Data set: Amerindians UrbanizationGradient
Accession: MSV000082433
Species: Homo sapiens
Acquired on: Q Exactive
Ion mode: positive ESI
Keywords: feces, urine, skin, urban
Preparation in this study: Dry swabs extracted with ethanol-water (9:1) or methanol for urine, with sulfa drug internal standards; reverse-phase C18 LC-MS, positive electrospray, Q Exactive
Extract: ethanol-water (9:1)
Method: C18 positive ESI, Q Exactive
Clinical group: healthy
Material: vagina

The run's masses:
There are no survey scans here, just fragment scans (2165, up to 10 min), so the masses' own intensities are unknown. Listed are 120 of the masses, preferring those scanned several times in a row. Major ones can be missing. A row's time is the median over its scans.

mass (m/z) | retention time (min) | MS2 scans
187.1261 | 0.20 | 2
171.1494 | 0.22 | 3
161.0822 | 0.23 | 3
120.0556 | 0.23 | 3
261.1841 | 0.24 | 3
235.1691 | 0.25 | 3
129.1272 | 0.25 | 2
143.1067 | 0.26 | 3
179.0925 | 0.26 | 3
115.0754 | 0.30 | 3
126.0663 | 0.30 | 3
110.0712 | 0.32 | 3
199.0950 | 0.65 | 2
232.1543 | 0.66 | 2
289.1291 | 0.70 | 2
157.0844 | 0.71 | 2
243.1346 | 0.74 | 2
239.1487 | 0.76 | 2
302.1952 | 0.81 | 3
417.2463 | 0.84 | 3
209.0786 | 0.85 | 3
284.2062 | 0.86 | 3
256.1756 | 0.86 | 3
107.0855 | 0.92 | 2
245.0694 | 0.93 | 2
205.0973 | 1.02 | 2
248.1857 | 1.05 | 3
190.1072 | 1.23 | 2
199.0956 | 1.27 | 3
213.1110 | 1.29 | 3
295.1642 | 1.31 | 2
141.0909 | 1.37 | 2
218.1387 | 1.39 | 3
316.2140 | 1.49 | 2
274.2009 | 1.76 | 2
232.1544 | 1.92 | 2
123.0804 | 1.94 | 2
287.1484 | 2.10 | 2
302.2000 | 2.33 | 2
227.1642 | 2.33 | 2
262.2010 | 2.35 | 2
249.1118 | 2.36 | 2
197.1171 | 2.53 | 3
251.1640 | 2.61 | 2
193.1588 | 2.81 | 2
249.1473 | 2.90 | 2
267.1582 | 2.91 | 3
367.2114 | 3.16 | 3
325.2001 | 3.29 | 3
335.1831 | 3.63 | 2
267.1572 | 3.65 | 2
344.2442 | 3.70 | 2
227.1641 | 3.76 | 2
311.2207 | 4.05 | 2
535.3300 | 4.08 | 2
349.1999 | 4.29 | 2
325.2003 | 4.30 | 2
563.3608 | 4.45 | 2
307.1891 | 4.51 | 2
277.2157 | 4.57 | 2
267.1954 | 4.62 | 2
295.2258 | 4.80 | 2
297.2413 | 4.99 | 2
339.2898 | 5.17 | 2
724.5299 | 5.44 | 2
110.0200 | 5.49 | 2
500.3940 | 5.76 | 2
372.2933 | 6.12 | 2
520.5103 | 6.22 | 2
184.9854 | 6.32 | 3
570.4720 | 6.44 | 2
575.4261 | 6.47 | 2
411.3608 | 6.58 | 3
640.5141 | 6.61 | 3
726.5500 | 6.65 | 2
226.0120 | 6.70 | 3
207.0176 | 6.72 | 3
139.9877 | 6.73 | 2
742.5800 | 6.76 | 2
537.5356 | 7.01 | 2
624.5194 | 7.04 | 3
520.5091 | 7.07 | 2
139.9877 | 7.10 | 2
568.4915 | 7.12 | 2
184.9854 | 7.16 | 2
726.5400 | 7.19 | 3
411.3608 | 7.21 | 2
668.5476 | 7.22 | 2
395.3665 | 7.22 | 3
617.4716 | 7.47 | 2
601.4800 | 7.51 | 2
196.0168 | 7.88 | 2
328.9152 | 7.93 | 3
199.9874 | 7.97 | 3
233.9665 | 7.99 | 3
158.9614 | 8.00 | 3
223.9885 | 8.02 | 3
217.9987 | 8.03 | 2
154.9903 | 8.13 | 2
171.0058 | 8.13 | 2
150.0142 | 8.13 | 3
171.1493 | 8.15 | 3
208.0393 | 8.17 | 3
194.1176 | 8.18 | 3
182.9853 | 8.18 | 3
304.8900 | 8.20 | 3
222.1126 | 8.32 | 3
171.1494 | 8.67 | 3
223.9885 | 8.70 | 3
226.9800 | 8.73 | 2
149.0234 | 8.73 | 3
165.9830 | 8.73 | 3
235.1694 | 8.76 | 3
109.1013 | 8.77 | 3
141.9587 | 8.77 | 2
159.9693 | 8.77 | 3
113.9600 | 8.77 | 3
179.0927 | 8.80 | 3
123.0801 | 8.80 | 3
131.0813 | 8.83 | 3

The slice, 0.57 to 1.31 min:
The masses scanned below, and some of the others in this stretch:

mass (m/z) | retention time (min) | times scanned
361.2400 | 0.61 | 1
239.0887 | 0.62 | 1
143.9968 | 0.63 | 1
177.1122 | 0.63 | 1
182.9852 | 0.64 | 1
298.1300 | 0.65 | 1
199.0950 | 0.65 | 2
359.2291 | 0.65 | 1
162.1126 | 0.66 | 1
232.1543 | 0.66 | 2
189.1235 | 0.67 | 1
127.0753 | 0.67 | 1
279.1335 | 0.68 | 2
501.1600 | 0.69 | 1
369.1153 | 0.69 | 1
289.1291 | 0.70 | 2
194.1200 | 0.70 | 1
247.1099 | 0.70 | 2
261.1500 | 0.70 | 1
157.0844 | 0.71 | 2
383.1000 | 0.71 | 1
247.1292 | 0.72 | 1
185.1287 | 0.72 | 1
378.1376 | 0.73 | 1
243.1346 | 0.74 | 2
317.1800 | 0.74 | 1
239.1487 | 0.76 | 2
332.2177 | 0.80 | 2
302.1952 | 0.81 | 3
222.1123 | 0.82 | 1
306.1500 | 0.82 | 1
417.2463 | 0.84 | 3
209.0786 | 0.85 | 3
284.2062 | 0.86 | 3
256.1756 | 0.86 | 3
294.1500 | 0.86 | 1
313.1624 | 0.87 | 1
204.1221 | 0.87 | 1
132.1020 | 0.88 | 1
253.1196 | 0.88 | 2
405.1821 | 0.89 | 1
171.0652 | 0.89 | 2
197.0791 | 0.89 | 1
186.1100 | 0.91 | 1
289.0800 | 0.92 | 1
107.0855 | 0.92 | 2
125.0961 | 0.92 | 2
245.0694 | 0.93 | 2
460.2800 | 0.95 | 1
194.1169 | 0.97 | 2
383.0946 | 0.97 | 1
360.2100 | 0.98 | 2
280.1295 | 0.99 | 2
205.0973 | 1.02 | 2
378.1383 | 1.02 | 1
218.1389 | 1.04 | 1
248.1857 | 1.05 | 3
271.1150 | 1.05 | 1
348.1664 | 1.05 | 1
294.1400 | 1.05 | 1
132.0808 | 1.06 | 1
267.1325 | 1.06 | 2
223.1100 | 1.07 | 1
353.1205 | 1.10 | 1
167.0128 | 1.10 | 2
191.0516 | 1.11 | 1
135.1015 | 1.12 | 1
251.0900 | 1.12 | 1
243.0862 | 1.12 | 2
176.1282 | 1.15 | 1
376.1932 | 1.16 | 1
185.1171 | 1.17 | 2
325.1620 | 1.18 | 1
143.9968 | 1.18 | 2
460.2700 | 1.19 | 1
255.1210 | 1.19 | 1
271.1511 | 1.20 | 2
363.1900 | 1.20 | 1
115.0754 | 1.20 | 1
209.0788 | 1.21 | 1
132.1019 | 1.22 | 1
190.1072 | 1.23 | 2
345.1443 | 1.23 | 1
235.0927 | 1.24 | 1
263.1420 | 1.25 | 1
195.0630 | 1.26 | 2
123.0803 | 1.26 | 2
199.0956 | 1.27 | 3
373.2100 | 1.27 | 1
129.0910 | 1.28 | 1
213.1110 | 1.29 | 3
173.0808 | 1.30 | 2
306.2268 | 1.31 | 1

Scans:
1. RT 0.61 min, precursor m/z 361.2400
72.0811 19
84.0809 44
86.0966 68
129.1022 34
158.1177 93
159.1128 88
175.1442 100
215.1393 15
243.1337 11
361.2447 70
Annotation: Low-mass fragments fit 86.0966 C5H12N+, 84.0809 C5H10N+, 72.0811 C4H10N+. Commonly read as 86.0966 (leucine or isoleucine immonium), 84.0809 (lysine or pipecolate immonium), though other structures fit.

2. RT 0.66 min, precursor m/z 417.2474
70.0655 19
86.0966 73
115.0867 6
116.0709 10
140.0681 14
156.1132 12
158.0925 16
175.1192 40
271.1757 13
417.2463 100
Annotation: Low-mass fragments fit 116.0709 C5H10NO2+, 115.0867 C5H11N2O+, 86.0966 C5H12N+, 70.0655 C4H8N+. Commonly read as 86.0966 (leucine or isoleucine immonium), 70.0655 (proline immonium), though other structures fit.

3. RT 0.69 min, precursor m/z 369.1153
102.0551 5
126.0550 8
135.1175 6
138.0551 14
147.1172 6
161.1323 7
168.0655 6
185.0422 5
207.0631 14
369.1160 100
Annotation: Precursor loses C6H10O5 to 207.0631. Low-mass fragments fit 161.1323 C12H17+, 147.1172 C11H15+, 135.1175 C10H15+, 102.0551 C4H8NO2+.

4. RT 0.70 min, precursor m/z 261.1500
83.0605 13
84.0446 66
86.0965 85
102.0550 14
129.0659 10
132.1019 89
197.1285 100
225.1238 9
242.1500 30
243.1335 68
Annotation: Not annotated.

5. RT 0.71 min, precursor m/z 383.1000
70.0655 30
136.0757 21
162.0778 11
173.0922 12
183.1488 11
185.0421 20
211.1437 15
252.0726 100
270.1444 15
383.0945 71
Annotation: Low-mass fragments fit 70.0655 C4H8N+. Commonly read as 70.0655 (proline immonium), though other structures fit.

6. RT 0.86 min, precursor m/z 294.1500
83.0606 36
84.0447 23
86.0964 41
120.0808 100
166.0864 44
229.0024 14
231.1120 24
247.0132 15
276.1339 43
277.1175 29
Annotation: Low-mass fragments fit 120.0808 C8H10N+, 86.0964 C5H12N+, 84.0447 C4H6NO+, 83.0606 C4H7N2+. Commonly read as 120.0808 (phenylalanine immonium), 86.0964 (leucine or isoleucine immonium), 84.0447 (glutamate or glutamine fragment), though other structures fit.

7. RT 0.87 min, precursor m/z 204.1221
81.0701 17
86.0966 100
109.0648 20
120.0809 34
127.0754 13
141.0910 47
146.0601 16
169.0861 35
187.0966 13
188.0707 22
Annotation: Tentative composition C9H18NO4+. (p = 0.53).
Peak assignments:
81.0701 C6H9+
109.0648 C7H9O+
127.0754 C7H11O2+ (C2H7NO2 lost)
141.0910 C8H13O2+ (CH5NO2 lost)
169.0861 C9H13O3+ (H2O + NH3 lost)
187.0966 C9H15O4+ (NH3 lost)

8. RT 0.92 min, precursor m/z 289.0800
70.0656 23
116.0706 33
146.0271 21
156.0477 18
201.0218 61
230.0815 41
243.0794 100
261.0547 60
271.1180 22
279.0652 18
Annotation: Low-mass fragments fit 116.0706 C5H10NO2+, 70.0656 C4H8N+. Commonly read as 70.0656 (proline immonium), though other structures fit.

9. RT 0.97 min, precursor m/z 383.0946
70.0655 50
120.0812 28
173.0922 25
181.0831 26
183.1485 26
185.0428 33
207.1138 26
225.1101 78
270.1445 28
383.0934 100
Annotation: Low-mass fragments fit 120.0812 C8H10N+, 70.0655 C4H8N+. Commonly read as 120.0812 (phenylalanine immonium), 70.0655 (proline immonium), though other structures fit.

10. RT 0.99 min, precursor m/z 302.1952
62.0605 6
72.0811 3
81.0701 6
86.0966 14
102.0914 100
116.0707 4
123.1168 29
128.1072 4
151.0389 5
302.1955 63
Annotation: [M+H]+ of C15H27NO5; best candidate, uncertain: CC1(C)CC(OC(=O)CCC(=O)O)CC(C)(C)N1CCO. (p = 0.63).
Peak assignments:
62.0605 C2H8NO+
81.0701 C6H9+
86.0966 C5H12N+
102.0914 C5H12NO+
123.1168 C9H15+
128.1072 C7H14NO+
151.0389 C8H7O3+
302.1955 C15H28NO5+ precursor
Chance of each structure for C15H27NO5 [M+H]+:
0.63 CC1(C)CC(OC(=O)CCC(=O)O)CC(C)(C)N1CCO
0.05 CC1(C)CC(O)CC(C)(C)N1CCOC(=O)CCC(=O)O
0.04 CCON1C(C)(C)CC(OC(=O)CCC(=O)O)CC1(C)C
0.03 CC(O)N1C(C)(C)CC(OC(=O)CCC(=O)O)CC1(C)C
0.25 something else

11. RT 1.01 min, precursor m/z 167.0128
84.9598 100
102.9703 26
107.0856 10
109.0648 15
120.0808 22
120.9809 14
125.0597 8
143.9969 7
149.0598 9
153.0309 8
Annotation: Reads as calcium adduct ion (CaC5H7N2O2+). (p = 0.54)

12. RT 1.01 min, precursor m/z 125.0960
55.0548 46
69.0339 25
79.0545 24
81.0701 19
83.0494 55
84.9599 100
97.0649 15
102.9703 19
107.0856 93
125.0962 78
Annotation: Tentative composition C8H13O+. Possibly formed in the source. (p = 0.89).
Peak assignments:
55.0548 C4H7+ (C4H6O lost)
69.0339 C4H5O+ (C4H8 lost)
79.0545 C6H7+ (C2H6O lost)
81.0701 C6H9+ (C2H4O lost)
83.0494 C5H7O+ (C3H6 lost)
97.0649 C6H9O+ (C2H4 lost)
107.0856 C8H11+ (H2O lost)

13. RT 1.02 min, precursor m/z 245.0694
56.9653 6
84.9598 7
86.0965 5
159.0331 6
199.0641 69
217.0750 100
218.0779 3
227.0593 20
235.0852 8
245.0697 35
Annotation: Reads as metal adduct ion. (p = 0.85)

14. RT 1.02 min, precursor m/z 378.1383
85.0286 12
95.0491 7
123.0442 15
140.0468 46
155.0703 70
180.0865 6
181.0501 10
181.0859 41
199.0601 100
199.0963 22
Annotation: [M+NH4]+ of C15H20O10: Glucosyringic acid, COc1cc(C(=O)O)cc(OC)c1OC1OC(CO)C(O)C(O)C1O, or an isomer much like it. (p = 0.94). Likely class: Tannins.
Peak assignments:
85.0286 C4H5O2+
95.0491 C6H7O+
123.0442 C7H7O2+
140.0468 C7H8O3+•
155.0703 C8H11O3+
180.0865 C6H14NO5+
181.0501 C9H9O4+
181.0859 C10H13O3+
199.0601 C9H11O5+
199.0963 C10H15O4+
Chance of each structure for C15H20O10 [M+NH4]+:
0.35 Glucosyringic acid, COc1cc(C(=O)O)cc(OC)c1OC1OC(CO)C(O)C(O)C1O
0.18 Benzoic acid + 1O, 2MeO, O-Hex, COc1cc(C(=O)OC2OC(CO)C(O)C(O)C2O)cc(OC)c1O
0.47 something else

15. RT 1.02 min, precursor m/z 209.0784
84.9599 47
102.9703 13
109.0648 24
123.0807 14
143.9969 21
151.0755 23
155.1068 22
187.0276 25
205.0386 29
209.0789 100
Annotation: Not annotated.

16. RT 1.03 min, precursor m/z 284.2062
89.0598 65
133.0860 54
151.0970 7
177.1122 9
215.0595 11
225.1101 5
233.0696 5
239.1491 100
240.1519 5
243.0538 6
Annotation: C12H30NO6+; most likely C12H26O6 as [M+NH4]+. No structure assigned. (p = 0.86). Likely class: Organooxygen compounds.
Peak assignments:
89.0598 C4H9O2+
151.0970 C6H15O4+
239.1491 C10H23O6+ (C2H7N lost)
Chance of each structure for C12H26O6 [M+NH4]+:
0.30 3,6,9,12,15-Pentaoxaheptadecan-1-ol, CCOCCOCCOCCOCCOCCO
0.70 something else

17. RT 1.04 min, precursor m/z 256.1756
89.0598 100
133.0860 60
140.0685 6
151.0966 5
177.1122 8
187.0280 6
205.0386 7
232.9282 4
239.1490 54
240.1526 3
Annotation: Likely pentaethylene glycol, OCCOCCOCCOCCOCCO (C10H22O6, [M+NH4]+). (p = 0.90). Likely class: Organooxygen compounds.
Peak assignments:
89.0598 C4H9O2+
151.0966 C6H15O4+
177.1122 C8H17O4+
239.1490 C10H23O6+ (NH3 lost)
Chance of each structure for C10H22O6 [M+NH4]+:
0.90 pentaethylene glycol, OCCOCCOCCOCCOCCO
0.10 something else

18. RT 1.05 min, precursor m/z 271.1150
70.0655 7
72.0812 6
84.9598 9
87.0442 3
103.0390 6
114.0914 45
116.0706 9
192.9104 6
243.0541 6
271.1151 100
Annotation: Low-mass fragments fit 116.0706 C5H10NO2+, 103.0390 C4H7O3+, 87.0442 C4H7O2+, 72.0812 C4H10N+, 70.0655 C4H8N+. Commonly read as 70.0655 (proline immonium), though other structures fit.

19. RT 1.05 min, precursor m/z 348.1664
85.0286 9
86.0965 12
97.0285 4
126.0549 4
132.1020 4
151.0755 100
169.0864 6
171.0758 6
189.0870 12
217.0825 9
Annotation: [M+NH4]+ of C15H22O8; a weak lead is COc1cc(CCO)ccc1OC1OC(CO)C(O)C(O)C1O or something close to it. (p = 0.61). Likely class: Organooxygen compounds. A better scan would help confirm this.
Peak assignments:
85.0286 C4H5O2+
151.0755 C9H11O2+
169.0864 C9H13O3+

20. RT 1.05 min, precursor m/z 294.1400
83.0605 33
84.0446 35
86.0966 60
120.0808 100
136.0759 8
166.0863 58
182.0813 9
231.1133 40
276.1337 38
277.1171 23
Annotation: Low-mass fragments fit 86.0966 C5H12N+, 84.0446 C4H6NO+, 83.0605 C4H7N2+. Commonly read as 86.0966 (leucine or isoleucine immonium), 84.0446 (glutamate or glutamine fragment), though other structures fit.

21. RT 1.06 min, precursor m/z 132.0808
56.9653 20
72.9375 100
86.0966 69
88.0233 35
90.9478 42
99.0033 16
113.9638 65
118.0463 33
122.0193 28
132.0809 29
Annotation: Tentative composition C9H10N+. Some main peaks are unassigned, so the spectrum may be mixed.

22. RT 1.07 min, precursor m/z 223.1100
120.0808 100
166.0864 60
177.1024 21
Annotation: [M+H]+ of C11H14N2O3; a weak lead is Glycyl-phenylalanine, NCC(=O)NC(Cc1ccccc1)C(=O)O or something close to it. (p = 0.52).
Peak assignments:
120.0808 C8H10N+
166.0864 C9H12NO2+ (C2H3NO lost)
177.1024 C10H13N2O+ (CH2O2 lost)
Chance of each structure for C11H14N2O3 [M+H]+:
0.11 Glycyl-phenylalanine, NCC(=O)NC(Cc1ccccc1)C(=O)O
0.89 something else

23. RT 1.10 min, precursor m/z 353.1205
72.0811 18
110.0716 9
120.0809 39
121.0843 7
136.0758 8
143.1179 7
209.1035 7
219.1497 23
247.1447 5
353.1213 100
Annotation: Appears at about the same time as scan 19, and the two masses fit one molecule, C15H22O8, as [M+NH4]+ there and [M+Na]+ here. From this scan alone: Low-mass fragments fit 120.0809 C8H10N+, 72.0811 C4H10N+. Commonly read as 120.0809 (phenylalanine immonium), though other structures fit.

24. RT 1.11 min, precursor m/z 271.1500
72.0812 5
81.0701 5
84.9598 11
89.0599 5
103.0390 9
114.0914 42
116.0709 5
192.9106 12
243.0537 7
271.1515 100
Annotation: Tentative composition C12H24NaO5+. A better scan would help confirm this.

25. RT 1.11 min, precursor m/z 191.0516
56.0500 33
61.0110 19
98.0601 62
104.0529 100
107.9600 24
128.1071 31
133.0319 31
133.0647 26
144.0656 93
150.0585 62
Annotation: Not annotated.

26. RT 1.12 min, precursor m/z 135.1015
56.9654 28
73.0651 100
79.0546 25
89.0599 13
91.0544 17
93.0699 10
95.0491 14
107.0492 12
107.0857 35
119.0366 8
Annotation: [M+H]+ of C6H14O3; best candidate, uncertain: 2-(2-Ethoxyethoxy)ethanol, CCOCCOCCO.

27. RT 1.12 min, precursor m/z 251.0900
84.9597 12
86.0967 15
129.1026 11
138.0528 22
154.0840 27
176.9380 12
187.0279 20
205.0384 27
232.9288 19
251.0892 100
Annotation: Low-mass fragments fit 129.1026 C6H13N2O+, 86.0967 C5H12N+. Commonly read as 86.0967 (leucine or isoleucine immonium), though other structures fit.

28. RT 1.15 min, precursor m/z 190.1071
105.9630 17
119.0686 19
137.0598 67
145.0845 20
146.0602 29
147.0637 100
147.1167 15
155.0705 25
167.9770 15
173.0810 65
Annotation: C8H16NO4+; most likely C8H12O4 as [M+NH4]+. No structure assigned.

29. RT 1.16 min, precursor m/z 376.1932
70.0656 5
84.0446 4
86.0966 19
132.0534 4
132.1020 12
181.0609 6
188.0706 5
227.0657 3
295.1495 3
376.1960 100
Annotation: C16H27N5NaO4+; most likely C16H27N5O4 as [M+Na]+. No structure assigned. (p = 0.82). Likely class: Polypeptides. This ion alone may not settle the call.
Peak assignments:
70.0656 C4H8N+
84.0446 C4H6NO+
86.0966 C5H12N+
132.0534 C5H7N3Na+
132.1020 C6H14NO2+
181.0609 C8H9N2O3+
188.0706 C11H10NO2+
376.1960 C16H27N5NaO4+ precursor

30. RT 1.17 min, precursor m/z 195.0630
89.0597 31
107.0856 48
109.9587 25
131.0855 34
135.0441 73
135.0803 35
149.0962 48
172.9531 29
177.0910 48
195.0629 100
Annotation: Elutes with scan 28, and together they fit one molecule, C8H12O4, as [M+NH4]+ there and [M+Na]+ here. Without that clue: Low-mass fragments fit 89.0597 C4H9O2+. Commonly read as 89.0597 (polyethylene glycol unit), though other structures fit.

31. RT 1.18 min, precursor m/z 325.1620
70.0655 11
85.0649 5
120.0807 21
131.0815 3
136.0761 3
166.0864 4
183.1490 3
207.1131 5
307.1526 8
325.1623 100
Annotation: Precursor loses H2O to 307.1526. Candidate ion formulas, none certain: C13H21N6O4+, score 0.75. If right, neutral C13H20N6O4, [M+H]+. Under C13H21N6O4+: peaks explained: 307.1526 C13H19N6O3+, 207.1131 C11H15N2O2+, 183.1490 C10H19N2O+, 166.0864 C9H12NO2+, 136.0761 C8H10NO+, 131.0815 C5H11N2O2+, 120.0807 C8H10N+, 85.0649 C5H9O+, 70.0655 C4H8N+.

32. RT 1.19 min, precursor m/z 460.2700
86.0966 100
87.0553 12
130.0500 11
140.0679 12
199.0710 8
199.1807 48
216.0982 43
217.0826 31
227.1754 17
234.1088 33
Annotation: Low-mass fragments fit 130.0500 C5H8NO3+, 87.0553 C3H7N2O+, 86.0966 C5H12N+. Commonly read as 86.0966 (leucine or isoleucine immonium), though other structures fit.

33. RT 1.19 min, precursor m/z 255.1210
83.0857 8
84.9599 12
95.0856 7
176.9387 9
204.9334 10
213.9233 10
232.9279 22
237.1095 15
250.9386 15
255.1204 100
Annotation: Tentative composition C11H20NaO5+.

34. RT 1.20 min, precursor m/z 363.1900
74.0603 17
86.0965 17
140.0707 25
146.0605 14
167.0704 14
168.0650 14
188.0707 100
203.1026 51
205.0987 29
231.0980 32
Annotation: Tentative composition C19H27N2O5+. A better scan would help confirm this. (p = 0.54).
Peak assignments:
74.0603 C3H8NO+
86.0965 C5H12N+
140.0707 C7H10NO2+
146.0605 C9H8NO+
167.0704 C9H11O3+
168.0650 C8H10NO3+
188.0707 C11H10NO2+
203.1026 C8H15N2O4+
231.0980 C9H15N2O5+

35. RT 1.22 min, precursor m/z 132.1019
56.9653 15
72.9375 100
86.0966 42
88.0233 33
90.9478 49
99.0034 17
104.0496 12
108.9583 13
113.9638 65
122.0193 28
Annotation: C6H14NO2+; most likely C6H13NO2 as [M+H]+. No structure assigned. Some main peaks are unassigned, so the spectrum may be mixed.

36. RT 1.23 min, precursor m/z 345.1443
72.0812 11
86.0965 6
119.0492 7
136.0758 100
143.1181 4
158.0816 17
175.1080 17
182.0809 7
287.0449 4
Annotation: [M+H]+ of C18H20N2O5; a weak lead is Tyr-Tyr, NC(Cc1ccc(O)cc1)C(=O)NC(Cc1ccc(O)cc1)C(=O)O or something close to it. (p = 0.51). Likely class: Carboxylic acids and derivatives.
Peak assignments:
72.0812 C4H10N+
86.0965 C5H12N+
119.0492 C8H7O+
136.0758 C8H10NO+
158.0816 C7H12NO3+
175.1080 C7H15N2O3+
182.0809 C9H12NO3+
Chance of each structure for C18H20N2O5 [M+H]+:
0.34 Tyr-Tyr, NC(Cc1ccc(O)cc1)C(=O)NC(Cc1ccc(O)cc1)C(=O)O
0.66 something else

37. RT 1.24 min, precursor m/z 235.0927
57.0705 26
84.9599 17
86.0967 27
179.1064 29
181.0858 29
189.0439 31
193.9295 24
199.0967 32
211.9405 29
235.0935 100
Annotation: Not annotated.

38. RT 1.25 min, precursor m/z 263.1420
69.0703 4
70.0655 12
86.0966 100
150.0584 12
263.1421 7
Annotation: C11H23N2O3S+; most likely C11H22N2O3S as [M+H]+. No structure assigned. (p = 0.93). Likely class: Carboxylic acids and derivatives.
Peak assignments:
69.0703 C5H9+
70.0655 C4H8N+
86.0966 C5H12N+
150.0584 C5H12NO2S+
263.1421 C11H23N2O3S+ precursor
Chance of each structure for C11H22N2O3S [M+H]+:
0.17 Leu-met, CSCCC(NC(=O)C(N)CC(C)C)C(=O)O
0.07 H-Ile-Met-OH, CCC(C)C(N)C(=O)NC(CCSC)C(=O)O
0.76 something else

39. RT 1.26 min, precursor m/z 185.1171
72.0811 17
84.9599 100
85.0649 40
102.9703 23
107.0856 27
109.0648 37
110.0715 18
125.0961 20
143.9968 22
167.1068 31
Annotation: C10H17O3+; most likely C10H16O3 as [M+H]+. No structure assigned.

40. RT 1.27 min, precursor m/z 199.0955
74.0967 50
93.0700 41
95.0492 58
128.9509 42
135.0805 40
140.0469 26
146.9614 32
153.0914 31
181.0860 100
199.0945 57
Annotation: Precursor loses H2O to 181.0860, CH2O2 + H2O to 135.0805. Low-mass fragments fit 93.0700 C7H9+.

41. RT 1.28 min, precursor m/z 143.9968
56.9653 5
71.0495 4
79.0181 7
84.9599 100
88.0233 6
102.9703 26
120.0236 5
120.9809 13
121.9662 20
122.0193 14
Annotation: Reads as inorganic or metal-containing ion. (p = 0.80)

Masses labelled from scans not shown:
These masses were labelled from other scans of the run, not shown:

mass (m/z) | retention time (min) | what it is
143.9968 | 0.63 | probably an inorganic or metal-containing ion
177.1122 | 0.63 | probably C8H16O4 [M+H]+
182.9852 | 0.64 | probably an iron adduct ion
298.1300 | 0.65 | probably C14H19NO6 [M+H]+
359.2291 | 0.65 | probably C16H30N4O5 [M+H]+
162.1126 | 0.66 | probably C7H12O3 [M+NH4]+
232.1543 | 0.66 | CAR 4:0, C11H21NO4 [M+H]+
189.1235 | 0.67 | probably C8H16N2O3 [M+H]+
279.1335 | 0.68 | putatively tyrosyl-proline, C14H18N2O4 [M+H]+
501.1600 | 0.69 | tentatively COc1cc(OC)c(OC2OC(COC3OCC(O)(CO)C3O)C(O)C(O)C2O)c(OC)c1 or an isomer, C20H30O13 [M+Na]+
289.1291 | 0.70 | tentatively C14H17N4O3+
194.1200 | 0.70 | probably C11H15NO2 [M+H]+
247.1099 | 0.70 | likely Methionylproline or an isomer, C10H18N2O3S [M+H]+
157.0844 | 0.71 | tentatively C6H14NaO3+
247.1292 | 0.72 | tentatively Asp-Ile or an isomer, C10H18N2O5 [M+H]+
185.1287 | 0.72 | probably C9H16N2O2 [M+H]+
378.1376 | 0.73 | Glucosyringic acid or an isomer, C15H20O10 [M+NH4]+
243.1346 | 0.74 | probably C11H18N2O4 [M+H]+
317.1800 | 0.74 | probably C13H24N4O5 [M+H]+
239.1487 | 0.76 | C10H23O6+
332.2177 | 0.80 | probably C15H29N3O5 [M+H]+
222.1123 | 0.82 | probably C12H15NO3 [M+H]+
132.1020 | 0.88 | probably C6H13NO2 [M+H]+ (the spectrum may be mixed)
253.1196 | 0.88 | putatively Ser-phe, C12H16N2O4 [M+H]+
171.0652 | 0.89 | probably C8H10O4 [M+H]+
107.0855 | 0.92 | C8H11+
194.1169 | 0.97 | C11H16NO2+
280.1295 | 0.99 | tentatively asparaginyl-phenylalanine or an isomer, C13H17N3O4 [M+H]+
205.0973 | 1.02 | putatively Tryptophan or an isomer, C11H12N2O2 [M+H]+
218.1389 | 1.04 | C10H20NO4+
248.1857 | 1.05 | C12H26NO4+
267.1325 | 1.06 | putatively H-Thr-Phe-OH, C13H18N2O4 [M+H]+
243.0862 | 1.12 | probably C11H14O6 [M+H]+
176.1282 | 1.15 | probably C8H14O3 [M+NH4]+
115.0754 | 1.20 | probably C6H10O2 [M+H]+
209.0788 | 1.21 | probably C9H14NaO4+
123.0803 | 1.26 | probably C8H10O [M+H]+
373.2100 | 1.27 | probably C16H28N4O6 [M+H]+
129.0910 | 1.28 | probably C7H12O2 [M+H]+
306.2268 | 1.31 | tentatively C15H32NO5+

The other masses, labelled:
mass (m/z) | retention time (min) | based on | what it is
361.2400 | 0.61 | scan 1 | unknown
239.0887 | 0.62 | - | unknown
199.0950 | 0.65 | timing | probably [M+Na]+ of the molecule that gives 177.1122 (C8H16O4)
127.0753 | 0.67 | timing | probably [M+H-H2O]+ of the molecule that gives 162.1126 (C7H12O3)
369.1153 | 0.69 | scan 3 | unknown
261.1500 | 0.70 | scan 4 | unknown
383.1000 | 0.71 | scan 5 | unknown
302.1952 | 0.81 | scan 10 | tentatively CC1(C)CC(OC(=O)CCC(=O)O)CC(C)(C)N1CCO, C15H27NO5 [M+H]+, usually a lab contaminant
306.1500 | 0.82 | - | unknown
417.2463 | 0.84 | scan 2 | unknown
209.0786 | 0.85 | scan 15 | unknown
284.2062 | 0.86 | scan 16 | probably C12H26O6 [M+NH4]+
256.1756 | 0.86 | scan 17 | likely pentaethylene glycol, C10H22O6 [M+NH4]+, usually a lab contaminant
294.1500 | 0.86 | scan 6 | unknown
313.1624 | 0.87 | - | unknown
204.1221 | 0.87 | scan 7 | tentatively C9H18NO4+
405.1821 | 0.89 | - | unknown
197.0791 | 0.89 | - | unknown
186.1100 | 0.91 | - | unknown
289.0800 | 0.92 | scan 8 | unknown
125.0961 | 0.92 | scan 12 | tentatively C8H13O+
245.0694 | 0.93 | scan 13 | probably a metal adduct ion
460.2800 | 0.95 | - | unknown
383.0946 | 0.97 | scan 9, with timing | probably [M+Na]+ of the molecule that gives 378.1383 (Glucosyringic acid or an isomer)
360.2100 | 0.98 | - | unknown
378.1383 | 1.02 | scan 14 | Glucosyringic acid or an isomer, C15H20O10 [M+NH4]+
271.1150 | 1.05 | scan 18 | unknown
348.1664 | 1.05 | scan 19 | tentatively COc1cc(CCO)ccc1OC1OC(CO)C(O)C(O)C1O or an isomer, C15H22O8 [M+NH4]+
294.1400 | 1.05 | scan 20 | unknown
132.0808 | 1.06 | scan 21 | tentatively C9H10N+ (the spectrum may be mixed)
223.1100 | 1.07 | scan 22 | tentatively Glycyl-phenylalanine or an isomer, C11H14N2O3 [M+H]+
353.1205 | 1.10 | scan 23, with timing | probably [M+Na]+ of the molecule that gives 348.1664 (tentatively COc1cc(CCO)ccc1OC1OC(CO)C(O)C(O)C1O or an isomer)
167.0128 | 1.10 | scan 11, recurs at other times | probably a calcium adduct ion (perhaps background, or a peak's tail)
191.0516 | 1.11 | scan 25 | unknown
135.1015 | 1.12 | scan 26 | tentatively 2-(2-Ethoxyethoxy)ethanol, C6H14O3 [M+H]+, usually a lab contaminant
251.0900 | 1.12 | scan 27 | unknown
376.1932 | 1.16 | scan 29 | probably C16H27N5O4 [M+Na]+
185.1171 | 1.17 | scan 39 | probably C10H16O3 [M+H]+
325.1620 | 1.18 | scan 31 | unknown
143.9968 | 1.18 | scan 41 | probably an inorganic or metal-containing ion
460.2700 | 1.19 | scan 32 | unknown
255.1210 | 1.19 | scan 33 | tentatively C11H20NaO5+
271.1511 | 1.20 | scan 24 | tentatively C12H24NaO5+
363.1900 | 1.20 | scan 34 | tentatively C19H27N2O5+
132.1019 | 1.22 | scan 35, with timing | probably [M+NH4]+ of the molecule that gives 115.0754 (C6H10O2)
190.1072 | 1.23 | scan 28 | probably C8H12O4 [M+NH4]+
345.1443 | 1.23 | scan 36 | tentatively Tyr-Tyr or an isomer, C18H20N2O5 [M+H]+
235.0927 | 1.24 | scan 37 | unknown
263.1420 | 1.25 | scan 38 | probably C11H22N2O3S [M+H]+
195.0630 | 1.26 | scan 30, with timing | probably [M+Na]+ of the molecule that gives 190.1072 (C8H12O4)
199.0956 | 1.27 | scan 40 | unknown
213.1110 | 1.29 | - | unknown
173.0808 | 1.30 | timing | probably [M+H]+ of the molecule that gives 190.1072 (C8H12O4)

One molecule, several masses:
- At 0.63 min, 2 masses probably come from one molecule, C8H16O4: 177.1122 [M+H]+ and 199.0950 [M+Na]+.
- At 0.66 min, 2 masses probably come from one molecule, C7H12O3: 162.1126 [M+NH4]+ and 127.0753 [M+H-H2O]+.
- At 1.02 min, 2 masses probably come from one molecule, Glucosyringic acid or an isomer (C15H20O10): 378.1383 [M+NH4]+ and 383.0946 [M+Na]+.
- At 1.05 min, 2 masses probably come from one molecule, tentatively COc1cc(CCO)ccc1OC1OC(CO)C(O)C(O)C1O or an isomer (C15H22O8): 348.1664 [M+NH4]+ and 353.1205 [M+Na]+.
- At 1.20 min, 2 masses probably come from one molecule, C6H10O2: 115.0754 [M+H]+ and 132.1019 [M+NH4]+.
- At 1.23 min, 3 masses probably come from one molecule, C8H12O4: 190.1072 [M+NH4]+, 173.0808 [M+H]+ and 195.0630 [M+Na]+.